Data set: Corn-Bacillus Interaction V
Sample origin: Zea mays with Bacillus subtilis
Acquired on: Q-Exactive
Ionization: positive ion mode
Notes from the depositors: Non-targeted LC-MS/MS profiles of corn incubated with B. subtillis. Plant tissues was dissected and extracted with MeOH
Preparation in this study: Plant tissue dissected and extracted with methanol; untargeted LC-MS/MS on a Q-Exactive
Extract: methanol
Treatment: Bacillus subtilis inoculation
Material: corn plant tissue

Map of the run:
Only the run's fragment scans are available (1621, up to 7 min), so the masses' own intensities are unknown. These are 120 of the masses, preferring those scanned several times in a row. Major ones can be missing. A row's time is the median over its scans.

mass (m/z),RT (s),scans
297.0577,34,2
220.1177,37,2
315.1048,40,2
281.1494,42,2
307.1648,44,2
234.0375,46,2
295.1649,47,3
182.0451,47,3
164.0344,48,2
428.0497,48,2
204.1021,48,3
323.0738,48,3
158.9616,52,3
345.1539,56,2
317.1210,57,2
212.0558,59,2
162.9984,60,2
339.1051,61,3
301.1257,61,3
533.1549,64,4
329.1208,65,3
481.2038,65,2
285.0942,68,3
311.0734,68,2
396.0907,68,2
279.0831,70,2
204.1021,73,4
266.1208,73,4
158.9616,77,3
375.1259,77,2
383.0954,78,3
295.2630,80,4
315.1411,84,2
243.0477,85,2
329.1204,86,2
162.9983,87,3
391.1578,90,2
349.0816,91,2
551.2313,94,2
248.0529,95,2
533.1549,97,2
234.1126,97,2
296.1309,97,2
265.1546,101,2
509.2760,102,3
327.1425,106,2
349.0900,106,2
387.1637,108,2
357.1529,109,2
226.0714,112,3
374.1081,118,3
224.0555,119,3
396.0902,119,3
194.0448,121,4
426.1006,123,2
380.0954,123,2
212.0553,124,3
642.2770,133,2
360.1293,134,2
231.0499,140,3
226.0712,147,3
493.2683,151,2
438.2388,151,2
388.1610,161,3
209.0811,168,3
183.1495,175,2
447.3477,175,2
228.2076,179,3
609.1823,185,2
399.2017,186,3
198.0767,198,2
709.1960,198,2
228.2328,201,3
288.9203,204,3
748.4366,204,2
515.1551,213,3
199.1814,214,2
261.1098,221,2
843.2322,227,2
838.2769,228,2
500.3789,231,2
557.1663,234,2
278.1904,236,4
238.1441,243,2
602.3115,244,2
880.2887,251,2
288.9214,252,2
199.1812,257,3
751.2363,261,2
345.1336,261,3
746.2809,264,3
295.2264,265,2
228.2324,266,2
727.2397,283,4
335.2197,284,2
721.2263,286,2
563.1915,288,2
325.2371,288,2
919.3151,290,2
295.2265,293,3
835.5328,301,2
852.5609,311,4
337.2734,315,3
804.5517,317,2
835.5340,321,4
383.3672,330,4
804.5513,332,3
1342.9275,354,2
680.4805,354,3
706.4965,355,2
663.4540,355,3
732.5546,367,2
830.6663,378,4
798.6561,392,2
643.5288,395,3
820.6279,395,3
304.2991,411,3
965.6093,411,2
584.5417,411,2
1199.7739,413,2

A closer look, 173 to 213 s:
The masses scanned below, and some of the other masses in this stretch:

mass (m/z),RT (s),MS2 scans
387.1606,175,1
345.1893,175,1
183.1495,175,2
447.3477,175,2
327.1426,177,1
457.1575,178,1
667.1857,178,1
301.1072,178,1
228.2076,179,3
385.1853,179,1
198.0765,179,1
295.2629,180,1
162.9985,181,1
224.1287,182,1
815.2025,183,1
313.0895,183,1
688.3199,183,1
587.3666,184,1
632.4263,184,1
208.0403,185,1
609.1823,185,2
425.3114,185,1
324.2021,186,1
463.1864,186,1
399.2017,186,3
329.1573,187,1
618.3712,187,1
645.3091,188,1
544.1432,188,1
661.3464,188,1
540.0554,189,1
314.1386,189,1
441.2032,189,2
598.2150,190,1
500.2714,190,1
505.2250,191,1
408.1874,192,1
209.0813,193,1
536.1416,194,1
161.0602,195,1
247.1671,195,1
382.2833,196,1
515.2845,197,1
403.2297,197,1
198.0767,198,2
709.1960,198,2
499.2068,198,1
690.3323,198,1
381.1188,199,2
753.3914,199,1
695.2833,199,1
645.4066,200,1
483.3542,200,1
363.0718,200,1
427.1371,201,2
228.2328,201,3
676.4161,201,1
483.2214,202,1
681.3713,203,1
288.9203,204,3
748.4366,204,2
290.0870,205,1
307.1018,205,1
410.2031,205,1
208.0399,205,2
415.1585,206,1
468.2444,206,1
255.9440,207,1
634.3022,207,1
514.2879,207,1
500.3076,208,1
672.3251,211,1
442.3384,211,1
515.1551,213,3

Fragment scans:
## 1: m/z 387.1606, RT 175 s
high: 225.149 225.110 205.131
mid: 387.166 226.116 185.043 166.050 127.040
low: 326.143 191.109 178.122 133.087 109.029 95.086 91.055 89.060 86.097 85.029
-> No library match. No formula scored well. Low-mass fragments fit 95.086 C7H11+, 91.055 C7H7+.

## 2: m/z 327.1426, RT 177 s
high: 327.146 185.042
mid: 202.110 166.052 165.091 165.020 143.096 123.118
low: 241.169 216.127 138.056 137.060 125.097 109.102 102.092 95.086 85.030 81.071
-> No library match. No formula scored well. Mass differences fit C6H10O5 to 165.091. Low-mass fragments fit 138.056 C7H8NO2+, 109.102 C8H13+, 102.092 C5H12NO+, 95.086 C7H11+, 81.071 C6H9+.

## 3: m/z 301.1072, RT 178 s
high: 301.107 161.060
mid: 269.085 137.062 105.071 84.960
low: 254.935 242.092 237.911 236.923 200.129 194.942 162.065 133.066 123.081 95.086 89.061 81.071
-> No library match. No formula scored well. Low-mass fragments fit 95.086 C7H11+, 89.061 C4H9O2+, 81.071 C6H9+.

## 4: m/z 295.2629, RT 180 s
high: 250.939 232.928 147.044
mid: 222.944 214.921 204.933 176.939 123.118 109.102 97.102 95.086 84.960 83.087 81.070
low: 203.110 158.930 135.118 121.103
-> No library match. No formula scored well. Low-mass fragments fit 95.086 C7H11+, 81.070 C6H9+.

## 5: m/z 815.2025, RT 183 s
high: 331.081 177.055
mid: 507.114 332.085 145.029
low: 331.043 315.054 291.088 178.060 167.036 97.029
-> COc1cc(-c2cc(=O)c3c(O)cc(OC4OC(C(=O)O)C(O)C(O)C4OC4OC(COC(=O)C=Cc5ccc(O)cc5)C(O)C(O)C4O)cc3o2)cc(OC)c1O or a close isomer (C38H38O20, [M+H]+). Likely class: Flavonoids.
Peak assignments:
507.114: C23H23O13+
331.081: C17H15O7+
331.043: C16H11O8+
177.055: C10H9O3+
145.029: C9H5O2+
97.029: C5H5O2+

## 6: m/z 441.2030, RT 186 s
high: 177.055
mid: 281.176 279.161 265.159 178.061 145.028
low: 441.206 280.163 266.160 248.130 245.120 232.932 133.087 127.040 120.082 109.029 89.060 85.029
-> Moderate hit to Diferuloyl putrescine, COc1cc(C=CC(=O)NCCCCNC(=O)C=Cc2ccc(O)c(OC)c2)ccc1O; C24H28N2O6 as [M+H]+. The formula is firmer than the structure. (Benzenoids > Phenols).
Peak assignments:
441.206: precursor
265.159: C19H21O+
177.055: C10H9O3+
145.028: C9H5O2+

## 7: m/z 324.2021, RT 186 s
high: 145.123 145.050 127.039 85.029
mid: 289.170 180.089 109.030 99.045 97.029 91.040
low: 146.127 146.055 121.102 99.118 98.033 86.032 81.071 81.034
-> C14H30NO7+; most likely C14H26O7 as [M+NH4]+. No structure assigned.
Peak assignments:
145.123: C8H17O2+
145.050: C6H9O4+
127.039: C6H7O3+
99.118: C7H15+
97.029: C5H5O2+
91.040: C3H7O3+
85.029: C4H5O2+
81.034: C5H5O+

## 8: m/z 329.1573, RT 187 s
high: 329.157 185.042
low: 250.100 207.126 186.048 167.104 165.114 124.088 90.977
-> Elutes with scan 7, and together they fit one molecule, C14H26O7, as [M+NH4]+ there and [M+Na]+ here. So this ion is probably C14H26NaO7+.
Peak assignments:
329.157: precursor
185.042: C6H10NaO5+
167.104: C8H16NaO2+

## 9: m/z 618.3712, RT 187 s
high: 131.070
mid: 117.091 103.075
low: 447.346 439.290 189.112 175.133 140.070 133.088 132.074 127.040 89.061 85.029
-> Ion formula probably C27H56NO14+.
Peak assignments:
439.290: C21H43O9+
189.112: C9H17O4+
131.070: C6H11O3+
117.091: C6H13O2+
103.075: C5H11O2+

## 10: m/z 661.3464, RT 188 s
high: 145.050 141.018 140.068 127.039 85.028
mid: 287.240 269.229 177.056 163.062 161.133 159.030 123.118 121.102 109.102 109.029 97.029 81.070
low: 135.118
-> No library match. No formula scored well. Low-mass fragments fit 127.039 C6H7O3+, 121.102 C9H13+, 109.102 C8H13+, 109.029 C6H5O2+, 97.029 C5H5O2+, 85.028 C4H5O2+, 81.070 C6H9+.

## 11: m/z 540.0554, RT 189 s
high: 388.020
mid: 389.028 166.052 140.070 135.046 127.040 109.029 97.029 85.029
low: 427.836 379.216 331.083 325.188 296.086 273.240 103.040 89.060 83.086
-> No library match. No formula scored well. Low-mass fragments fit 127.040 C6H7O3+, 109.029 C6H5O2+, 103.040 C4H7O3+, 97.029 C5H5O2+, 89.060 C4H9O2+, 85.029 C4H5O2+, 83.086 C6H11+.

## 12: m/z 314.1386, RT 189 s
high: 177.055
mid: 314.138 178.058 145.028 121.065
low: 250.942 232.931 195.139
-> The ion is C18H20NO4+. Likely class: Phenols.
Peak assignments:
314.138: precursor
177.055: C10H9O3+
145.028: C9H5O2+
121.065: C8H9O+

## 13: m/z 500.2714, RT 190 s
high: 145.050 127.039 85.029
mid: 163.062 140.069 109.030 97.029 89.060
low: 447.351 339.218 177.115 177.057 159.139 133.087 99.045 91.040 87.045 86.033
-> C21H42NO12+; most likely C21H38O12 as [M+NH4]+. No structure assigned.
Peak assignments:
339.218: C19H31O5+
145.050: C6H9O4+
127.039: C6H7O3+
99.045: C5H7O2+
97.029: C5H5O2+
91.040: C3H7O3+
89.060: C4H9O2+
87.045: C4H7O2+
85.029: C4H5O2+

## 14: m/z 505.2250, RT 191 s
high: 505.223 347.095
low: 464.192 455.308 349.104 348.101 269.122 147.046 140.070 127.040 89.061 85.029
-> Elutes with scan 13, and together they fit one molecule, C21H38O12, as [M+NH4]+ there and [M+Na]+ here. So this ion is probably C21H38NaO12+.
Peak assignments:
505.223: precursor
347.095: C12H20NaO10+
269.122: C10H21O8+
89.061: C4H9O2+
85.029: C4H5O2+

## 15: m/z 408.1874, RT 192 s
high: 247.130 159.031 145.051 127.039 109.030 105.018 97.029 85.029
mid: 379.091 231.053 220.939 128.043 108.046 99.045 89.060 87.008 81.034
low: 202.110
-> The ion is C17H30NO10+.
Peak assignments:
159.031: C9H5NO2+•
127.039: C6H7O3+
105.018: C3H5O4+
99.045: C5H7O2+
97.029: C5H5O2+
89.060: C4H9O2+
87.008: C3H3O3+
85.029: C4H5O2+
81.034: C5H5O+

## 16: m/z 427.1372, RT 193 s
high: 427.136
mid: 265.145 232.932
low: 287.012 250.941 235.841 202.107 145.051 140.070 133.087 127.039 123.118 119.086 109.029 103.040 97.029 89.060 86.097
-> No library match. No formula scored well. Low-mass fragments fit 127.039 C6H7O3+, 123.118 C9H15+, 119.086 C9H11+, 97.029 C5H5O2+, 89.060 C4H9O2+, 86.097 C5H12N+. Often a marker: 89.060 (polyethylene glycol unit), 86.097 (leucine or isoleucine immonium); isomers are possible.

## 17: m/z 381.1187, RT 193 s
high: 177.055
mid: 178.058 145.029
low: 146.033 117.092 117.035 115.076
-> The ion is C18H21O9+. Likely class: Cinnamic acids and derivatives.
Peak assignments:
177.055: C10H9O3+
145.029: C9H5O2+
115.076: C6H11O2+

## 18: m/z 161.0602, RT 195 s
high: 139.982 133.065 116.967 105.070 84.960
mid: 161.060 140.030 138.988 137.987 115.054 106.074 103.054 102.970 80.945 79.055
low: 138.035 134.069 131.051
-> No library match. No formula scored well. Mass differences fit CO to 133.065, CH2O2 to 115.054. Low-mass fragments fit 115.054 C9H7+, 105.070 C8H9+, 103.054 C8H7+, 79.055 C6H7+.

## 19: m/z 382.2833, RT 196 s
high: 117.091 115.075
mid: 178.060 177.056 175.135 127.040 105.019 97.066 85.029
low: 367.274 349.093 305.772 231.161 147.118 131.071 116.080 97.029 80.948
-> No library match. No formula scored well. Low-mass fragments fit 117.091 C6H13O2+, 105.019 C3H5O4+, 97.066 C6H9O+, 97.029 C5H5O2+, 85.029 C4H5O2+.

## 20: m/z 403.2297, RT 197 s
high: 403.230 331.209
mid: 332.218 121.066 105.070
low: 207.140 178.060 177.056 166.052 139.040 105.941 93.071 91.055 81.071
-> C18H36NaO8+; most likely C18H36O8 as [M+Na]+. No structure assigned.
Peak assignments:
403.230: precursor
331.209: C15H32NaO6+
105.070: C8H9+
93.071: C7H9+
81.071: C6H9+
Chance of each structure for C18H36O8 [M+Na]+:
CCC(C)COCCOCCOCCOCCOCCOCCC(=O)O, p=43%
CCCCCOCCOCCOCCOCCOCCOCCC(=O)O, p=28%
CC(O)COC(C)COC(C)COC(C)COC(C)COCCC(=O)O, p=3%
something else, p=26%

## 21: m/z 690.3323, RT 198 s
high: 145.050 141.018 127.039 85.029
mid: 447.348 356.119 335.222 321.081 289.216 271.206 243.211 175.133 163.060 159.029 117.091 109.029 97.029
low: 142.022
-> C32H52NO15+; most likely C32H48O15 as [M+NH4]+. No structure assigned.
Peak assignments:
447.348: C28H47O4+
356.119: C12H22NO11+
335.222: C20H31O4+
321.081: C12H17O10+
289.216: C19H29O2+
271.206: C19H27O+
243.211: C18H27+
175.133: C9H19O3+
163.060: C6H11O5+
159.029: C6H7O5+
145.050: C6H9O4+
141.018: C6H5O4+
127.039: C6H7O3+
117.091: C6H13O2+
109.029: C6H5O2+
97.029: C5H5O2+
85.029: C4H5O2+

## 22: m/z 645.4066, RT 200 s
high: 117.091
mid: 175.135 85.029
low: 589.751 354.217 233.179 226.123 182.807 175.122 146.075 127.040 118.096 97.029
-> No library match. No formula scored well. Low-mass fragments fit 97.029 C5H5O2+, 85.029 C4H5O2+.

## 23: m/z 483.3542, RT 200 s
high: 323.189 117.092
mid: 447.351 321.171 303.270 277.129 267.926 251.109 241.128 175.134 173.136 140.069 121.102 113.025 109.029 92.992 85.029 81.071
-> Ion formula probably C24H51O9+.

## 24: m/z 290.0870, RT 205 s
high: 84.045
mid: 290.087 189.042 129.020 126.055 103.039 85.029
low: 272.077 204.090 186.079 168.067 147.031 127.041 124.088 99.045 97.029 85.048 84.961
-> Ion formula probably C11H16NO8+.
Peak assignments:
290.087: precursor
126.055: C6H8NO2+
103.039: C4H7O3+
85.029: C4H5O2+
84.045: C4H6NO+

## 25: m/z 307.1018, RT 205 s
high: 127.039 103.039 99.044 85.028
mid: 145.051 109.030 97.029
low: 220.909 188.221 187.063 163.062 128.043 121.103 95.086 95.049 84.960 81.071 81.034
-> The ion is C12H19O9+.
Peak assignments:
127.039: C6H7O3+
103.039: C4H7O3+
99.044: C5H7O2+
97.029: C5H5O2+
95.086: C7H11+
85.028: C4H5O2+
81.034: C5H5O+

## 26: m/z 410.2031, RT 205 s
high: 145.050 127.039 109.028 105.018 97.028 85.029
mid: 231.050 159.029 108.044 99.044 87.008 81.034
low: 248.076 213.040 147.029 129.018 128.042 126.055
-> C17H32NO10+; most likely C17H28O10 as [M+NH4]+. No structure assigned.
Peak assignments:
248.076: C9H14NO7+
213.040: C9H9O6+
159.029: C6H7O5+
147.029: C5H7O5+
145.050: C6H9O4+
129.018: C5H5O4+
127.039: C6H7O3+
109.028: C6H5O2+
105.018: C3H5O4+
99.044: C5H7O2+
97.028: C5H5O2+
87.008: C3H3O3+
85.029: C4H5O2+
81.034: C5H5O+
Chance of each structure for C17H28O10 [M+NH4]+:
CCCCCCCC(=O)OC1OC(COC(=O)CC(=O)O)C(O)C(O)C1O (in silico), p=19%
something else, p=81%

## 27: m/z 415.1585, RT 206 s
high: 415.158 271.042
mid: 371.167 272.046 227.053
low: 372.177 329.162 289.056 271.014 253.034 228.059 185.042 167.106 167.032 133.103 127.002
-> Elutes with scan 26, and the two masses fit one molecule, C17H28O10, as [M+NH4]+ there and [M+Na]+ here. The ion is then C17H28NaO10+.
Peak assignments:
415.158: precursor
371.167: C16H28NaO8+
271.042: C9H12NaO8+
227.053: C8H12NaO6+
185.042: C6H10NaO5+
167.106: C10H15O2+
167.032: C6H8NaO4+
Chance of each structure for C17H28O10 [M+Na]+:
CCCCCCCC(=O)OC1OC(COC(=O)CC(=O)O)C(O)C(O)C1O (in silico), p=19%
something else, p=81%

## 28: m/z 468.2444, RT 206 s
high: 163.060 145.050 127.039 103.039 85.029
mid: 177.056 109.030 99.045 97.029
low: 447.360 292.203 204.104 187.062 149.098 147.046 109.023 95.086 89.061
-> C20H38NO11+; most likely C20H34O11 as [M+NH4]+. No structure assigned.
Peak assignments:
177.056: C13H7N+•
163.060: C6H11O5+
145.050: C6H9O4+
127.039: C6H7O3+
103.039: C4H7O3+
99.045: C5H7O2+
97.029: C5H5O2+
95.086: C7H11+
89.061: C4H9O2+
85.029: C4H5O2+

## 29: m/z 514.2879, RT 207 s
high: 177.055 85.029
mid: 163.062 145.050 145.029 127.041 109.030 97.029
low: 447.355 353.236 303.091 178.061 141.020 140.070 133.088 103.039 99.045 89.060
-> C22H44NO12+; most likely C22H40O12 as [M+NH4]+. No structure assigned.
Peak assignments:
303.091: C9H19O11+
177.055: C10H9O3+
145.050: C6H9O4+
145.029: C9H5O2+
97.029: C5H5O2+
89.060: C4H9O2+
85.029: C4H5O2+

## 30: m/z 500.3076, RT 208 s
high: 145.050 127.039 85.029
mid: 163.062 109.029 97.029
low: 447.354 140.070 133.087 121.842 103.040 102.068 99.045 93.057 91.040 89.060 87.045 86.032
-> C22H46NO11+; most likely C22H42O11 as [M+NH4]+. No structure assigned. Likely class: Fatty Acyls.
Peak assignments:
163.062: C9H9NO2+•
145.050: C6H9O4+
127.039: C6H7O3+
97.029: C5H5O2+
89.060: C4H9O2+
85.029: C4H5O2+
Chance of each structure for C22H42O11 [M+NH4]+:
decyl beta-maltopyranoside, CCCCCCCCCCOC1OC(CO)C(OC2OC(CO)C(O)C(O)C2O)C(O)C1O, p=10%
CCCCCCCCCCOC1OC(CO)C(O)C(O)C1OC1OC(CO)C(O)C(O)C1O, p=7%
something else, p=83%

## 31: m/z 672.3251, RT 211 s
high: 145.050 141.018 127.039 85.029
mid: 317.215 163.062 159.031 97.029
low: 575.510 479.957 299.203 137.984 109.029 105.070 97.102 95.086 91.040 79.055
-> Ion formula probably C32H50NO14+. Another ion of the same compound would help confirm this.
Peak assignments:
317.215: C23H27N+•
145.050: C6H9O4+
141.018: C6H5O4+
127.039: C6H7O3+
109.029: C6H5O2+
105.070: C8H9+
97.102: C7H13+
97.029: C5H5O2+
95.086: C7H11+
91.040: C3H7O3+
85.029: C4H5O2+
79.055: C6H7+

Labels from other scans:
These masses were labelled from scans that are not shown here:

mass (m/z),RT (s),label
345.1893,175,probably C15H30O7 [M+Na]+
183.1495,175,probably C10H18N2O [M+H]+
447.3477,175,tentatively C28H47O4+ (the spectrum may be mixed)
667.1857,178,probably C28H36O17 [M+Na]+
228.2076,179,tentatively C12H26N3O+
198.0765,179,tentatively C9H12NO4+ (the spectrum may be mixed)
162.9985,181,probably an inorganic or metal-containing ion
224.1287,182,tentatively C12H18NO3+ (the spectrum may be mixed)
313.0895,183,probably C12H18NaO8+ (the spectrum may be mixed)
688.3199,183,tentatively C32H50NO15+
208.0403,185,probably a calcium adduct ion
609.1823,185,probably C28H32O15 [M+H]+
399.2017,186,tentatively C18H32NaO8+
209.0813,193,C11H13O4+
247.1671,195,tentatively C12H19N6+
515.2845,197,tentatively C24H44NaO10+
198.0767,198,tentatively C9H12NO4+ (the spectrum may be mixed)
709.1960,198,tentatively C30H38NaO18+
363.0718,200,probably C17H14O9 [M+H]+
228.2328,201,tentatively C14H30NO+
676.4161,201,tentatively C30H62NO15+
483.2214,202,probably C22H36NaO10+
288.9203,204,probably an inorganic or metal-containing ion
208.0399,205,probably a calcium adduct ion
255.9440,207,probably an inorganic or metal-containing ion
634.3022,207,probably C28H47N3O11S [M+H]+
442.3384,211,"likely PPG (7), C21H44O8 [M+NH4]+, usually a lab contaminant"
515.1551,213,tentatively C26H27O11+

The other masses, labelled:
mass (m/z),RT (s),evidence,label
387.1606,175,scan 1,not assigned
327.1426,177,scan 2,not assigned
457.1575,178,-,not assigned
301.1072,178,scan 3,not assigned
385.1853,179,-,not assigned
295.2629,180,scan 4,not assigned
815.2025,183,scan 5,"COc1cc(-c2cc(=O)c3c(O)cc(OC4OC(C(=O)O)C(O)C(O)C4OC4OC(COC(=O)C=Cc5ccc(O)cc5)C(O)C(O)C4O)cc3o2)cc(OC)c1O or an isomer, C38H38O20 [M+H]+"
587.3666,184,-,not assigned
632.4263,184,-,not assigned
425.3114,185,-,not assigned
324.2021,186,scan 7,probably C14H26O7 [M+NH4]+
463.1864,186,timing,probably [M+Na]+ of the molecule that gives 441.2032 (tentatively Diferuloyl putrescine or an isomer)
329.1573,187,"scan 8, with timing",probably [M+Na]+ of the molecule that gives 324.2021 (C14H26O7)
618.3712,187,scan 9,tentatively C27H56NO14+
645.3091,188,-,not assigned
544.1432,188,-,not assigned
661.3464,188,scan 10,not assigned
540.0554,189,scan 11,not assigned
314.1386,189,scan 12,C18H20NO4+
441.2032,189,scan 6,"tentatively Diferuloyl putrescine or an isomer, C24H28N2O6 [M+H]+"
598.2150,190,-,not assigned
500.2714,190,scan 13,probably C21H38O12 [M+NH4]+
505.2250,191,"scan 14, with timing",probably [M+Na]+ of the molecule that gives 500.2714 (C21H38O12)
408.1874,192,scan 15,C17H30NO10+
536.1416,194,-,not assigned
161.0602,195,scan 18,not assigned
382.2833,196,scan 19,not assigned
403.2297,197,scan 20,probably C18H36O8 [M+Na]+
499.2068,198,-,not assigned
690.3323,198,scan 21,probably C32H48O15 [M+NH4]+
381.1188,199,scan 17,C18H21O9+
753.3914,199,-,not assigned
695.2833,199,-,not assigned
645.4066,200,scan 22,not assigned
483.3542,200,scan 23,tentatively C24H51O9+
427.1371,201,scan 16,not assigned
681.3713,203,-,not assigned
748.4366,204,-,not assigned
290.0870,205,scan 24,tentatively C11H16NO8+
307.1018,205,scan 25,C12H19O9+
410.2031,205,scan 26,probably C17H28O10 [M+NH4]+
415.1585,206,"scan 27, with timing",probably [M+Na]+ of the molecule that gives 410.2031 (C17H28O10)
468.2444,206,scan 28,probably C20H34O11 [M+NH4]+
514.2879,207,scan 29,probably C22H40O12 [M+NH4]+
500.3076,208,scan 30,probably C22H42O11 [M+NH4]+
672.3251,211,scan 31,tentatively C32H50NO14+

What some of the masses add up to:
- At 186 s, 2 masses probably come from one molecule, C14H26O7: 324.2021 [M+NH4]+ and 329.1573 [M+Na]+.
- At 189 s, 2 masses probably come from one molecule, tentatively Diferuloyl putrescine or an isomer (C24H28N2O6): 441.2032 [M+H]+ and 463.1864 [M+Na]+.
- At 190 s, 2 masses probably come from one molecule, C21H38O12: 500.2714 [M+NH4]+ and 505.2250 [M+Na]+.
- At 205 s, 2 masses probably come from one molecule, C17H28O10: 410.2031 [M+NH4]+ and 415.1585 [M+Na]+.